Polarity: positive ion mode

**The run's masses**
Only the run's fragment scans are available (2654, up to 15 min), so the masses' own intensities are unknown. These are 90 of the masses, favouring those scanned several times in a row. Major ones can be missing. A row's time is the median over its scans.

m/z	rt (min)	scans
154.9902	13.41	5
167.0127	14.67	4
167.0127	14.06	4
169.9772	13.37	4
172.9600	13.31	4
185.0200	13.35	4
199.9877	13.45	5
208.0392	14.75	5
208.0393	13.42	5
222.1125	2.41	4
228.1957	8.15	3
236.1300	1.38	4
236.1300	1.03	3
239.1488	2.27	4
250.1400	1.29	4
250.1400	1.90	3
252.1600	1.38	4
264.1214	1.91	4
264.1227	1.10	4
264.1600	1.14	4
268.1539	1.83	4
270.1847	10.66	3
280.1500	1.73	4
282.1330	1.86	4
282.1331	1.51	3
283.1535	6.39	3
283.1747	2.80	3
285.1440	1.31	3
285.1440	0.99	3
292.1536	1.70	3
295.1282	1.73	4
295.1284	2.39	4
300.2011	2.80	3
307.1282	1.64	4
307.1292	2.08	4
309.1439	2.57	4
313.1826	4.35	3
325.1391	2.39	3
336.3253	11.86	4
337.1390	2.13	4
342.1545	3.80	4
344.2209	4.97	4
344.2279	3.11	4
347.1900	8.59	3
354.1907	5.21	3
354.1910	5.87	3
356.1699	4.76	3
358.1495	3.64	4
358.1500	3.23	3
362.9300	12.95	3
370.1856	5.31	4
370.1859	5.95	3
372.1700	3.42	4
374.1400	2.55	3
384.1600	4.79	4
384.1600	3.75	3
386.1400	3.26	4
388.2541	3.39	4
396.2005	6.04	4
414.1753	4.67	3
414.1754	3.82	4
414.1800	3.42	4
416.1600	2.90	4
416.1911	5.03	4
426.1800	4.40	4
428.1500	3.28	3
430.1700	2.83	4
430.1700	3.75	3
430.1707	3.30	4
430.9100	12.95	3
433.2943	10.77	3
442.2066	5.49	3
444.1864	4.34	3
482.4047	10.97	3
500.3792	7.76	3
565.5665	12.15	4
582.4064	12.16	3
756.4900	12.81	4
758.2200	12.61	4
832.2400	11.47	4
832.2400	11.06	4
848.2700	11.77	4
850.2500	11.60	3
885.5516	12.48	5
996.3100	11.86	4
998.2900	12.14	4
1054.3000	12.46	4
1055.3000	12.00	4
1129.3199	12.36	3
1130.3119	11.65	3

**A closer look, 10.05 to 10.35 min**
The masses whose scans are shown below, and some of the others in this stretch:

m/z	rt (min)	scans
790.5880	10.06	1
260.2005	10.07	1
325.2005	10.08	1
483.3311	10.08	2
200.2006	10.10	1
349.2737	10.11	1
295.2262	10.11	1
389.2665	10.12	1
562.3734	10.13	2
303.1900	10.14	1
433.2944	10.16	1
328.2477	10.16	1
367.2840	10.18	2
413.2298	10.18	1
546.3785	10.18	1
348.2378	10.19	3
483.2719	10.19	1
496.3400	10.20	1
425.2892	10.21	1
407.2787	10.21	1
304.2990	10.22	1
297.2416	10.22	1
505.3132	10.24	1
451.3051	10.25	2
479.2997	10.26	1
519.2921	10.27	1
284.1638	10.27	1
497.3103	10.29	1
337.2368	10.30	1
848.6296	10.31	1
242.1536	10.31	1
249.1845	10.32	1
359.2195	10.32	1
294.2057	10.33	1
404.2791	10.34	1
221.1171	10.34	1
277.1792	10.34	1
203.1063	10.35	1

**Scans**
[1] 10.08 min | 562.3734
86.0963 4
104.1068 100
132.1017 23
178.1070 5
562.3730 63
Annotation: Tentatively LDGCC 22:6, CCC=CCC=CCC=CCC=CCC=CCC=CCCC(=O)OCC(O)COC(OCC[N+](C)(C)C)C(=O)[O-] or a related isomer (C32H51NO7, [M+H]+). Estimated probability 0.67. Class: Glycerolipids.
Annotated peaks:
562.3730 C32H52NO7+ precursor
178.1070 C7H16NO4+
132.1017 C6H14NO2+
104.1068 C5H14NO+
86.0963 C5H12N+

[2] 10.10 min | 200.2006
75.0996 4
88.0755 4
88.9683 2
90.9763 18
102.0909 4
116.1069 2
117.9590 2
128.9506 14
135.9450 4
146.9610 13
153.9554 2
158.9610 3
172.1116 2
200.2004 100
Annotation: Tentative composition C12H26NO+.

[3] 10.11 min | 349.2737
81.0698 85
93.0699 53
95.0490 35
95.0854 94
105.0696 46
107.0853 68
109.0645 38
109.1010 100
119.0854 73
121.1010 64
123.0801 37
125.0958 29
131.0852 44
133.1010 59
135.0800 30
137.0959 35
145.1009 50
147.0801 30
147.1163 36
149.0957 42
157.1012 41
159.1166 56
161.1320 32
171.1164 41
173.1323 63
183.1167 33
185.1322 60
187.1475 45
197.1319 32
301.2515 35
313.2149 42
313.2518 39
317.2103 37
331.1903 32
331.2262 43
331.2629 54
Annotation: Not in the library, but it fragments like Dihydrotestosterone (CC12CCC3C(CCC4CC(=O)CCC43C)C1CCC2O) offset by +58.0419 = +C3H6O. So [M+H]+ of C22H36O3. The formula is firmer than the structure.
Annotated peaks:
331.2629 C22H35O2+
313.2518 C22H33O+
187.1475 C14H19+
185.1322 C14H17+
173.1323 C13H17+
171.1164 C13H15+
161.1320 C12H17+
159.1166 C12H15+
157.1012 C12H13+
149.0957 C10H13O+
147.1163 C11H15+
145.1009 C11H13+
137.0959 C9H13O+
135.0800 C9H11O+
133.1010 C10H13+
131.0852 C10H11+
125.0958 C8H13O+
121.1010 C9H13+
119.0854 C9H11+
109.1010 C8H13+
107.0853 C8H11+
105.0696 C8H9+
95.0854 C7H11+
93.0699 C7H9+
81.0698 C6H9+

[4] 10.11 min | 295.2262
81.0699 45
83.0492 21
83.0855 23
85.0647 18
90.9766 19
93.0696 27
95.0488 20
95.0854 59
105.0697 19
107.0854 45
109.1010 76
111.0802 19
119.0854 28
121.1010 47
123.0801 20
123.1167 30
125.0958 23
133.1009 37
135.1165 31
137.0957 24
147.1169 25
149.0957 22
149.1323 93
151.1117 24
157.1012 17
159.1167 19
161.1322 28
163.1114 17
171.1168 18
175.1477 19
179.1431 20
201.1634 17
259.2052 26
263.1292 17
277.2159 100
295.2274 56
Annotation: Composition C18H31O3+; not identified further. Estimated probability 1.00.
Annotated peaks:
295.2274 C18H31O3+ precursor
277.2159 C18H29O2+
259.2052 C18H27O+
201.1634 C15H21+
179.1431 C12H19O+
175.1477 C13H19+
163.1114 C11H15O+
161.1322 C12H17+
159.1167 C12H15+
157.1012 C12H13+
151.1117 C10H15O+
149.1323 C11H17+
149.0957 C10H13O+
147.1169 C11H15+
137.0957 C9H13O+
135.1165 C10H15+
133.1009 C10H13+
125.0958 C8H13O+
123.1167 C9H15+
123.0801 C8H11O+
121.1010 C9H13+
119.0854 C9H11+
111.0802 C7H11O+
109.1010 C8H13+
107.0854 C8H11+
105.0697 C8H9+
95.0854 C7H11+
95.0488 C6H7O+
93.0696 C7H9+
85.0647 C5H9O+
83.0855 C6H11+
83.0492 C5H7O+
81.0699 C6H9+

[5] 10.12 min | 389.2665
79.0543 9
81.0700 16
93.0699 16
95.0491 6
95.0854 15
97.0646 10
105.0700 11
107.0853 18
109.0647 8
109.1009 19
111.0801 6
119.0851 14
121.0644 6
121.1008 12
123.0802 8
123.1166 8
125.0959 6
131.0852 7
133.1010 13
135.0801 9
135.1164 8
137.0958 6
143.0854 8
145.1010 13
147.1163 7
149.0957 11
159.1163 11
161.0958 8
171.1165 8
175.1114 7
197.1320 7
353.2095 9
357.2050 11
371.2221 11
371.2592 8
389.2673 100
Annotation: C22H38NaO4+; most likely C22H38O4 as [M+Na]+. No structure assigned. This ion alone may not settle the call. Estimated probability 0.79.
Annotated peaks:
389.2673 C22H38NaO4+ precursor
197.1320 C15H17+
175.1114 C12H15O+
171.1165 C13H15+
161.0958 C11H13O+
159.1163 C12H15+
149.0957 C10H13O+
147.1163 C11H15+
145.1010 C11H13+
143.0854 C11H11+
137.0958 C9H13O+
135.1164 C10H15+
135.0801 C9H11O+
133.1010 C10H13+
131.0852 C10H11+
125.0959 C8H13O+
123.1166 C9H15+
123.0802 C8H11O+
121.1008 C9H13+
121.0644 C8H9O+
119.0851 C9H11+
111.0801 C7H11O+
109.1009 C8H13+
109.0647 C7H9O+
107.0853 C8H11+
105.0700 C8H9+
97.0646 C6H9O+
95.0854 C7H11+
95.0491 C6H7O+
93.0699 C7H9+
81.0700 C6H9+
79.0543 C6H7+

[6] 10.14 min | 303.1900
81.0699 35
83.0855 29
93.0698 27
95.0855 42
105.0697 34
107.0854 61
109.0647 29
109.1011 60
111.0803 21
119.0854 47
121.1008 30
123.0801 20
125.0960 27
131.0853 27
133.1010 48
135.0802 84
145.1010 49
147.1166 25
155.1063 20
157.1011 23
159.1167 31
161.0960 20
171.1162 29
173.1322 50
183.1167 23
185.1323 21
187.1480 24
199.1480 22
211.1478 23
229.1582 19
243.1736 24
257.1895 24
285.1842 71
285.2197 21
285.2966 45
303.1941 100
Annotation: Low-mass fragments fit 173.1322 C13H17+, 171.1162 C13H15+, 159.1167 C12H15+, 157.1011 C12H13+, 155.1063 C9H15O2+, 147.1166 C11H15+, 145.1010 C11H13+, 133.1010 C10H13+, 131.0853 C10H11+, 125.0960 C8H13O+, 121.1008 C9H13+, 119.0854 C9H11+, 111.0803 C7H11O+, 109.1011 C8H13+, 109.0647 C7H9O+, 107.0854 C8H11+, 105.0697 C8H9+, 95.0855 C7H11+, 93.0698 C7H9+, 83.0855 C6H11+, 81.0699 C6H9+.

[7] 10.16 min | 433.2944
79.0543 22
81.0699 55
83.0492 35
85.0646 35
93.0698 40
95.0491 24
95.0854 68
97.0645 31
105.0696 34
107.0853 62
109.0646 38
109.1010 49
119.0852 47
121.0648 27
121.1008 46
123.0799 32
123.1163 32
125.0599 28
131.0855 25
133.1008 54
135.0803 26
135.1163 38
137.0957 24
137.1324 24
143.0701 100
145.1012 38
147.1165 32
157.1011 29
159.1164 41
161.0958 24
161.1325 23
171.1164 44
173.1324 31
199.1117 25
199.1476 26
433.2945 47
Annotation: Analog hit: 5-[5-(acetyloxymethyl)-1,2,4a-trimethyl-7-oxo-3,4,8,8a-tetrahydro-2H-naphthalen-1-yl]-3-methylpentanoic acid | CC(=O)OCC1=CC(=O)CC2C1(C)CCC(C)C2(C)CCC(C)CC(=O)O | [M+H]+ | delta +54.0470 | +C4H6. Ion C26H41O5+, neutral C26H40O5. Treat the relationship as a lead only.
Annotated peaks:
433.2945 C26H41O5+ precursor
199.1476 C15H19+
173.1324 C13H17+
171.1164 C13H15+
161.1325 C12H17+
161.0958 C11H13O+
159.1164 C12H15+
157.1011 C12H13+
147.1165 C11H15+
145.1012 C11H13+
137.1324 C10H17+
135.1163 C10H15+
135.0803 C9H11O+
133.1008 C10H13+
131.0855 C10H11+
123.1163 C9H15+
123.0799 C8H11O+
121.1008 C9H13+
121.0648 C8H9O+
119.0852 C9H11+
109.1010 C8H13+
109.0646 C7H9O+
107.0853 C8H11+
105.0696 C8H9+
97.0645 C6H9O+
95.0854 C7H11+
95.0491 C6H7O+
93.0698 C7H9+
85.0646 C5H9O+
81.0699 C6H9+
79.0543 C6H7+

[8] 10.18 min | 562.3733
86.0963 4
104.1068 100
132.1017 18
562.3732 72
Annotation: Tentatively LDGCC 22:6, CCC=CCC=CCC=CCC=CCC=CCC=CCCC(=O)OCC(O)COC(OCC[N+](C)(C)C)C(=O)[O-] or a related isomer (C32H51NO7, [M+H]+). Estimated probability 0.67. Class: Glycerolipids.
Annotated peaks:
562.3732 C32H52NO7+ precursor
132.1017 C6H14NO2+
104.1068 C5H14NO+

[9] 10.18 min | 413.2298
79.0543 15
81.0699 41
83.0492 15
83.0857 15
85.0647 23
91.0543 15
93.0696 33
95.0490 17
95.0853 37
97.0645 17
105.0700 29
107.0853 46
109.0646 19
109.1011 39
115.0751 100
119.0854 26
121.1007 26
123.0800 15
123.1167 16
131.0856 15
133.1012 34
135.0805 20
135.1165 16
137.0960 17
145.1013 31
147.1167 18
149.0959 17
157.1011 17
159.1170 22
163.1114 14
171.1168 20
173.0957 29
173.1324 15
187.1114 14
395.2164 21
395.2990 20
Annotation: C18H38O8P+; most likely C18H37O8P as [M+H]+. No structure assigned. This scan alone may not settle the call. Estimated probability 0.74.
Chance of each structure for C18H37O8P [M+H]+:
CCCCOCCOP(=O)(OCCOCCCC)OCC(=O)OCCCC (in silico) (0.12)
none of these (0.88)
Annotated peaks:
187.1114 C13H15O+
173.1324 C13H17+
173.0957 C12H13O+
171.1168 C13H15+
163.1114 C11H15O+
159.1170 C12H15+
157.1011 C12H13+
149.0959 C10H13O+
147.1167 C11H15+
145.1013 C11H13+
137.0960 C9H13O+
135.1165 C10H15+
135.0805 C9H11O+
133.1012 C10H13+
131.0856 C10H11+
123.1167 C9H15+
123.0800 C8H11O+
121.1007 C9H13+
119.0854 C9H11+
115.0751 C6H11O2+
109.1011 C8H13+
109.0646 C7H9O+
107.0853 C8H11+
105.0700 C8H9+
97.0645 C6H9O+
95.0853 C7H11+
95.0490 C6H7O+
93.0696 C7H9+
91.0543 C7H7+
85.0647 C5H9O+
83.0857 C6H11+
83.0492 C5H7O+
81.0699 C6H9+
79.0543 C6H7+

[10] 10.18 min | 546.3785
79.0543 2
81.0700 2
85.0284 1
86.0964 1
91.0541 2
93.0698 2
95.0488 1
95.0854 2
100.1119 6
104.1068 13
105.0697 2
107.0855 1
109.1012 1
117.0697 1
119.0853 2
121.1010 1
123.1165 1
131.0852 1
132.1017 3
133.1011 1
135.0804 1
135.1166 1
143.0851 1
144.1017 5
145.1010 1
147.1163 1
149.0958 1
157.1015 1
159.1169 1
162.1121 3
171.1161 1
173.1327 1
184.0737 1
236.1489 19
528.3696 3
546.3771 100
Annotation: lyso-DGTS or lyso-DGTA betaine lipid; LDGTS 22:6; C32H51NO6; [M+H]+.
Annotated peaks:
546.3771 C32H52NO6+ precursor
528.3696 C32H50NO5+
236.1489 C10H22NO5+
162.1121 C7H16NO3+
145.1010 C11H13+
144.1017 C7H14NO2+
143.0851 C11H11+
133.1011 C10H13+
132.1017 C6H14NO2+
131.0852 C10H11+
119.0853 C9H11+
109.1012 C8H13+
107.0855 C8H11+
105.0697 C8H9+
100.1119 C6H14N+
95.0854 C7H11+
93.0698 C7H9+
91.0541 C7H7+
81.0700 C6H9+
79.0543 C6H7+

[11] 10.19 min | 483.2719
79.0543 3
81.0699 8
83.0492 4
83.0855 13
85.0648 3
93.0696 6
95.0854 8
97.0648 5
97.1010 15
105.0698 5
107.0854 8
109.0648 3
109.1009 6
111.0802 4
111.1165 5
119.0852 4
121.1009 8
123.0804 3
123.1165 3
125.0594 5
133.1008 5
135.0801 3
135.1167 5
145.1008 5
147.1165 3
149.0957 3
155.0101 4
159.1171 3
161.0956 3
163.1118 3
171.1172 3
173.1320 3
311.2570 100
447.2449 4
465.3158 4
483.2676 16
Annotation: C22H44O9P+; most likely C22H43O9P as [M+H]+. No structure assigned. Estimated probability 0.96. Class: Glycerophospholipids.
Annotated peaks:
483.2676 C22H44O9P+ precursor
311.2570 C19H35O3+
145.1008 C11H13+
135.1167 C10H15+
133.1008 C10H13+
125.0594 C7H9O2+
121.1009 C9H13+
119.0852 C9H11+
111.1165 C8H15+
109.1009 C8H13+
107.0854 C8H11+
105.0698 C8H9+
97.1010 C7H13+
97.0648 C6H9O+
95.0854 C7H11+
93.0696 C7H9+
83.0855 C6H11+
81.0699 C6H9+

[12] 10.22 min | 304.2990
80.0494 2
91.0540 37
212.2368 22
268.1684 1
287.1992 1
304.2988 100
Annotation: C21H38N+; most likely C21H38N as [M]+. No structure assigned. Estimated probability 0.83. Class: Benzene and substituted derivatives.
Annotated peaks:
304.2988 C21H38N+ precursor
212.2368 C14H30N+
91.0540 C7H7+
80.0494 C5H6N+

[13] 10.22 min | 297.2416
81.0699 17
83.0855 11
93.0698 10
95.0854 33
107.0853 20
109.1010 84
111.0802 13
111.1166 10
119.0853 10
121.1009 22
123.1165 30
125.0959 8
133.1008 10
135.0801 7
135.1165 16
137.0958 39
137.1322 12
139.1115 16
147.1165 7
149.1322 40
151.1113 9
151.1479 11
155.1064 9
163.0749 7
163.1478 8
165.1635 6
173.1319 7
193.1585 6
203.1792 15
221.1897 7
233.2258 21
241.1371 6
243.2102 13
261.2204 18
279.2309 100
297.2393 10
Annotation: Composition C18H33O3+; not identified further. Estimated probability 1.00.
Annotated peaks:
297.2393 C18H33O3+ precursor
279.2309 C18H31O2+
261.2204 C18H29O+
243.2102 C18H27+
233.2258 C17H29+
221.1897 C15H25O+
203.1792 C15H23+
193.1585 C13H21O+
165.1635 C12H21+
163.1478 C12H19+
155.1064 C9H15O2+
151.1479 C11H19+
151.1113 C10H15O+
149.1322 C11H17+
147.1165 C11H15+
139.1115 C9H15O+
137.1322 C10H17+
137.0958 C9H13O+
135.1165 C10H15+
135.0801 C9H11O+
133.1008 C10H13+
125.0959 C8H13O+
123.1165 C9H15+
121.1009 C9H13+
119.0853 C9H11+
111.1166 C8H15+
111.0802 C7H11O+
109.1010 C8H13+
107.0853 C8H11+
95.0854 C7H11+
93.0698 C7H9+
83.0855 C6H11+
81.0699 C6H9+

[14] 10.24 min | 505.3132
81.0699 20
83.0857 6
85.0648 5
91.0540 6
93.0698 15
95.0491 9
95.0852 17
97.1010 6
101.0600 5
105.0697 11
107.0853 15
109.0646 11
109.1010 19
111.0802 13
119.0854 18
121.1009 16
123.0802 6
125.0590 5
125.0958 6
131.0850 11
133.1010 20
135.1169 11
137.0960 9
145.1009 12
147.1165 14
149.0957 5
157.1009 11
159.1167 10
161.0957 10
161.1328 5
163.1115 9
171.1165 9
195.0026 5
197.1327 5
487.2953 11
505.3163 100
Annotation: Level 4: C29H44O7 | [M+H]+.
Annotated peaks:
505.3163 C29H45O7+ precursor
197.1327 C15H17+
171.1165 C13H15+
163.1115 C11H15O+
161.1328 C12H17+
161.0957 C11H13O+
159.1167 C12H15+
157.1009 C12H13+
149.0957 C10H13O+
147.1165 C11H15+
145.1009 C11H13+
137.0960 C9H13O+
135.1169 C10H15+
133.1010 C10H13+
131.0850 C10H11+
125.0958 C8H13O+
125.0590 C7H9O2+
123.0802 C8H11O+
121.1009 C9H13+
119.0854 C9H11+
111.0802 C7H11O+
109.1010 C8H13+
109.0646 C7H9O+
107.0853 C8H11+
105.0697 C8H9+
101.0600 C5H9O2+
97.1010 C7H13+
95.0852 C7H11+
95.0491 C6H7O+
93.0698 C7H9+
91.0540 C7H7+
85.0648 C5H9O+
83.0857 C6H11+
81.0699 C6H9+

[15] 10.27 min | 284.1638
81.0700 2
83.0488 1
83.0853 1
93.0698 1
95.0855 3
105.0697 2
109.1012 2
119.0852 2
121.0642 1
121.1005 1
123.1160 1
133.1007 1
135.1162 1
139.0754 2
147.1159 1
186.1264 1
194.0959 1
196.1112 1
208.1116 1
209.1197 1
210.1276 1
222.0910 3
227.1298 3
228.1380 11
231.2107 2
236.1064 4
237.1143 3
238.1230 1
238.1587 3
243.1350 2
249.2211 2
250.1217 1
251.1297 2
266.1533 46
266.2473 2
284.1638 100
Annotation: C18H22NO2+; most likely C18H21NO2 as [M+H]+. No structure assigned. Estimated probability 0.88.
Annotated peaks:
284.1638 C18H22NO2+ precursor
266.1533 C18H20NO+
238.1587 C17H20N+
236.1064 C16H14NO+
228.1380 C15H18NO+
222.0910 C15H12NO+
119.0852 C9H11+
109.1012 C8H13+
95.0855 C7H11+
81.0700 C6H9+

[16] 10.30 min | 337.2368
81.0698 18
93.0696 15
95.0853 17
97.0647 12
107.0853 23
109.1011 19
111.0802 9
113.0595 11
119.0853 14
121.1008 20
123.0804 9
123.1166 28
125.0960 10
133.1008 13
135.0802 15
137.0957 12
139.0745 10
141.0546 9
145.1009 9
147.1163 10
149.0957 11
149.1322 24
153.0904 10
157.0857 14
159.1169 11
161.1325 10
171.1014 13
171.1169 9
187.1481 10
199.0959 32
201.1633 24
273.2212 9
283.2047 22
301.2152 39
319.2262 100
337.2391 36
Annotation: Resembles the [M+H-2H2O]+ spectrum of FA 18:2;O3 (m/z 293.2111); the precursor differs by +C2H4O. That gives C20H33O4+. Treat the relationship as a lead only.
Annotated peaks:
337.2391 C20H33O4+ precursor
319.2262 C20H31O3+
301.2152 C20H29O2+
283.2047 C20H27O+
273.2212 C19H29O+
171.1169 C13H15+
161.1325 C12H17+
159.1169 C12H15+
153.0904 C9H13O2+
149.1322 C11H17+
149.0957 C10H13O+
147.1163 C11H15+
145.1009 C11H13+
139.0745 C8H11O2+
137.0957 C9H13O+
135.0802 C9H11O+
133.1008 C10H13+
125.0960 C8H13O+
123.1166 C9H15+
123.0804 C8H11O+
121.1008 C9H13+
119.0853 C9H11+
111.0802 C7H11O+
109.1011 C8H13+
107.0853 C8H11+
97.0647 C6H9O+
95.0853 C7H11+
93.0696 C7H9+
81.0698 C6H9+

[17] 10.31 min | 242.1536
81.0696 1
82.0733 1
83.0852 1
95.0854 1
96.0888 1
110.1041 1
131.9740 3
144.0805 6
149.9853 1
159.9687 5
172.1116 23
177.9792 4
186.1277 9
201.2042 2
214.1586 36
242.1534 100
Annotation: Composition C16H20NO+; not identified further. Estimated probability 0.99.
Annotated peaks:
242.1534 C16H20NO+ precursor
214.1586 C15H20N+
186.1277 C13H16N+
172.1116 C12H14N+
144.0805 C10H10N+

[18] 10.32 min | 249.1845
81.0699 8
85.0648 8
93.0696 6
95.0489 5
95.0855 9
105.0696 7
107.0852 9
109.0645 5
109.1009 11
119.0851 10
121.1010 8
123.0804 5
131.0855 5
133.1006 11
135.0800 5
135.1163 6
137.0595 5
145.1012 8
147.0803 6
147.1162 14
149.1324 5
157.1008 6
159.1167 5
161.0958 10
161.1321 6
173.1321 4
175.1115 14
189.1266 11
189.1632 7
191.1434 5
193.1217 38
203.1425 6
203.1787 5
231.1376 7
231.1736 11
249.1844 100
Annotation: Composition C16H25O2+; not identified further. Estimated probability 1.00.
Annotated peaks:
249.1844 C16H25O2+ precursor
231.1736 C16H23O+
203.1787 C15H23+
203.1425 C14H19O+
193.1217 C12H17O2+
191.1434 C13H19O+
189.1632 C14H21+
189.1266 C13H17O+
175.1115 C12H15O+
173.1321 C13H17+
161.1321 C12H17+
161.0958 C11H13O+
159.1167 C12H15+
149.1324 C11H17+
147.1162 C11H15+
147.0803 C10H11O+
145.1012 C11H13+
137.0595 C8H9O2+
135.1163 C10H15+
135.0800 C9H11O+
133.1006 C10H13+
131.0855 C10H11+
123.0804 C8H11O+
121.1010 C9H13+
119.0851 C9H11+
109.1009 C8H13+
109.0645 C7H9O+
107.0852 C8H11+
105.0696 C8H9+
95.0855 C7H11+
95.0489 C6H7O+
93.0696 C7H9+
85.0648 C5H9O+
81.0699 C6H9+

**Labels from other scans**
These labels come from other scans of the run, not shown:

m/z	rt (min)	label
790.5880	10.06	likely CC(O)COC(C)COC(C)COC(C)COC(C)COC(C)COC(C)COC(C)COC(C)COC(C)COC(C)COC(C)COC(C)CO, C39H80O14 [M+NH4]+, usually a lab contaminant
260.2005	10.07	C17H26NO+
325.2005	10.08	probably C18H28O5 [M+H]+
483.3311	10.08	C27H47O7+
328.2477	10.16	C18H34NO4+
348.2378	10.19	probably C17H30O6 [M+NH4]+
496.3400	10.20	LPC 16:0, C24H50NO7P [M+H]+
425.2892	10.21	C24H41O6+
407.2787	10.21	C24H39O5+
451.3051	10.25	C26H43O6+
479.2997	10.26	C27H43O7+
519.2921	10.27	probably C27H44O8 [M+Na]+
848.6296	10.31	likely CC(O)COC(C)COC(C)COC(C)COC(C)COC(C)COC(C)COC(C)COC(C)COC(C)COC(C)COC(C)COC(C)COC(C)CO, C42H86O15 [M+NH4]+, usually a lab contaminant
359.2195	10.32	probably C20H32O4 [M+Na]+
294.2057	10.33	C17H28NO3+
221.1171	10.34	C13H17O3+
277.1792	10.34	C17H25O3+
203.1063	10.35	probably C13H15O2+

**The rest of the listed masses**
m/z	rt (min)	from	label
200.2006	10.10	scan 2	tentatively C12H26NO+
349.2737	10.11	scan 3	probably C22H36O3 [M+H]+
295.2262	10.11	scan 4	C18H31O3+
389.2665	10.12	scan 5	probably C22H38O4 [M+Na]+
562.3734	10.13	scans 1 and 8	tentatively LDGCC 22:6 or an isomer, C32H51NO7 [M+H]+
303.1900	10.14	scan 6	unknown
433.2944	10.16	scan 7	probably C26H40O5 [M+H]+
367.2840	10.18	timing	probably [M+H]+ of the molecule that gives 389.2665 (C22H38O4)
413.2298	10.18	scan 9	probably C18H37O8P [M+H]+
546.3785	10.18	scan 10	LDGTS 22:6, C32H51NO6 [M+H]+
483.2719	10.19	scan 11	probably C22H43O9P [M+H]+
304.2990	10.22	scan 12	probably C21H38N [M]+
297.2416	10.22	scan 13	C18H33O3+
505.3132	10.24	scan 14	probably C29H44O7 [M+H]+
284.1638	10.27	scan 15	probably C18H21NO2 [M+H]+
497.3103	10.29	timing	probably [M+H]+ of the molecule that gives 519.2921 (C27H44O8)
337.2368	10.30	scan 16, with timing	probably [M+H]+ of the molecule that gives 359.2195 (C20H32O4)
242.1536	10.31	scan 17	C16H20NO+
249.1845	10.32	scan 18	C16H25O2+
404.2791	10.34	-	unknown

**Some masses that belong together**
- At 10.12 min, 2 masses probably come from one molecule, C22H38O4: 389.2665 [M+Na]+ and 367.2840 [M+H]+.
- At 10.27 min, 2 masses probably come from one molecule, C27H44O8: 519.2921 [M+Na]+ and 497.3103 [M+H]+.
- At 10.32 min, 2 masses probably come from one molecule, C20H32O4: 359.2195 [M+Na]+ and 337.2368 [M+H]+.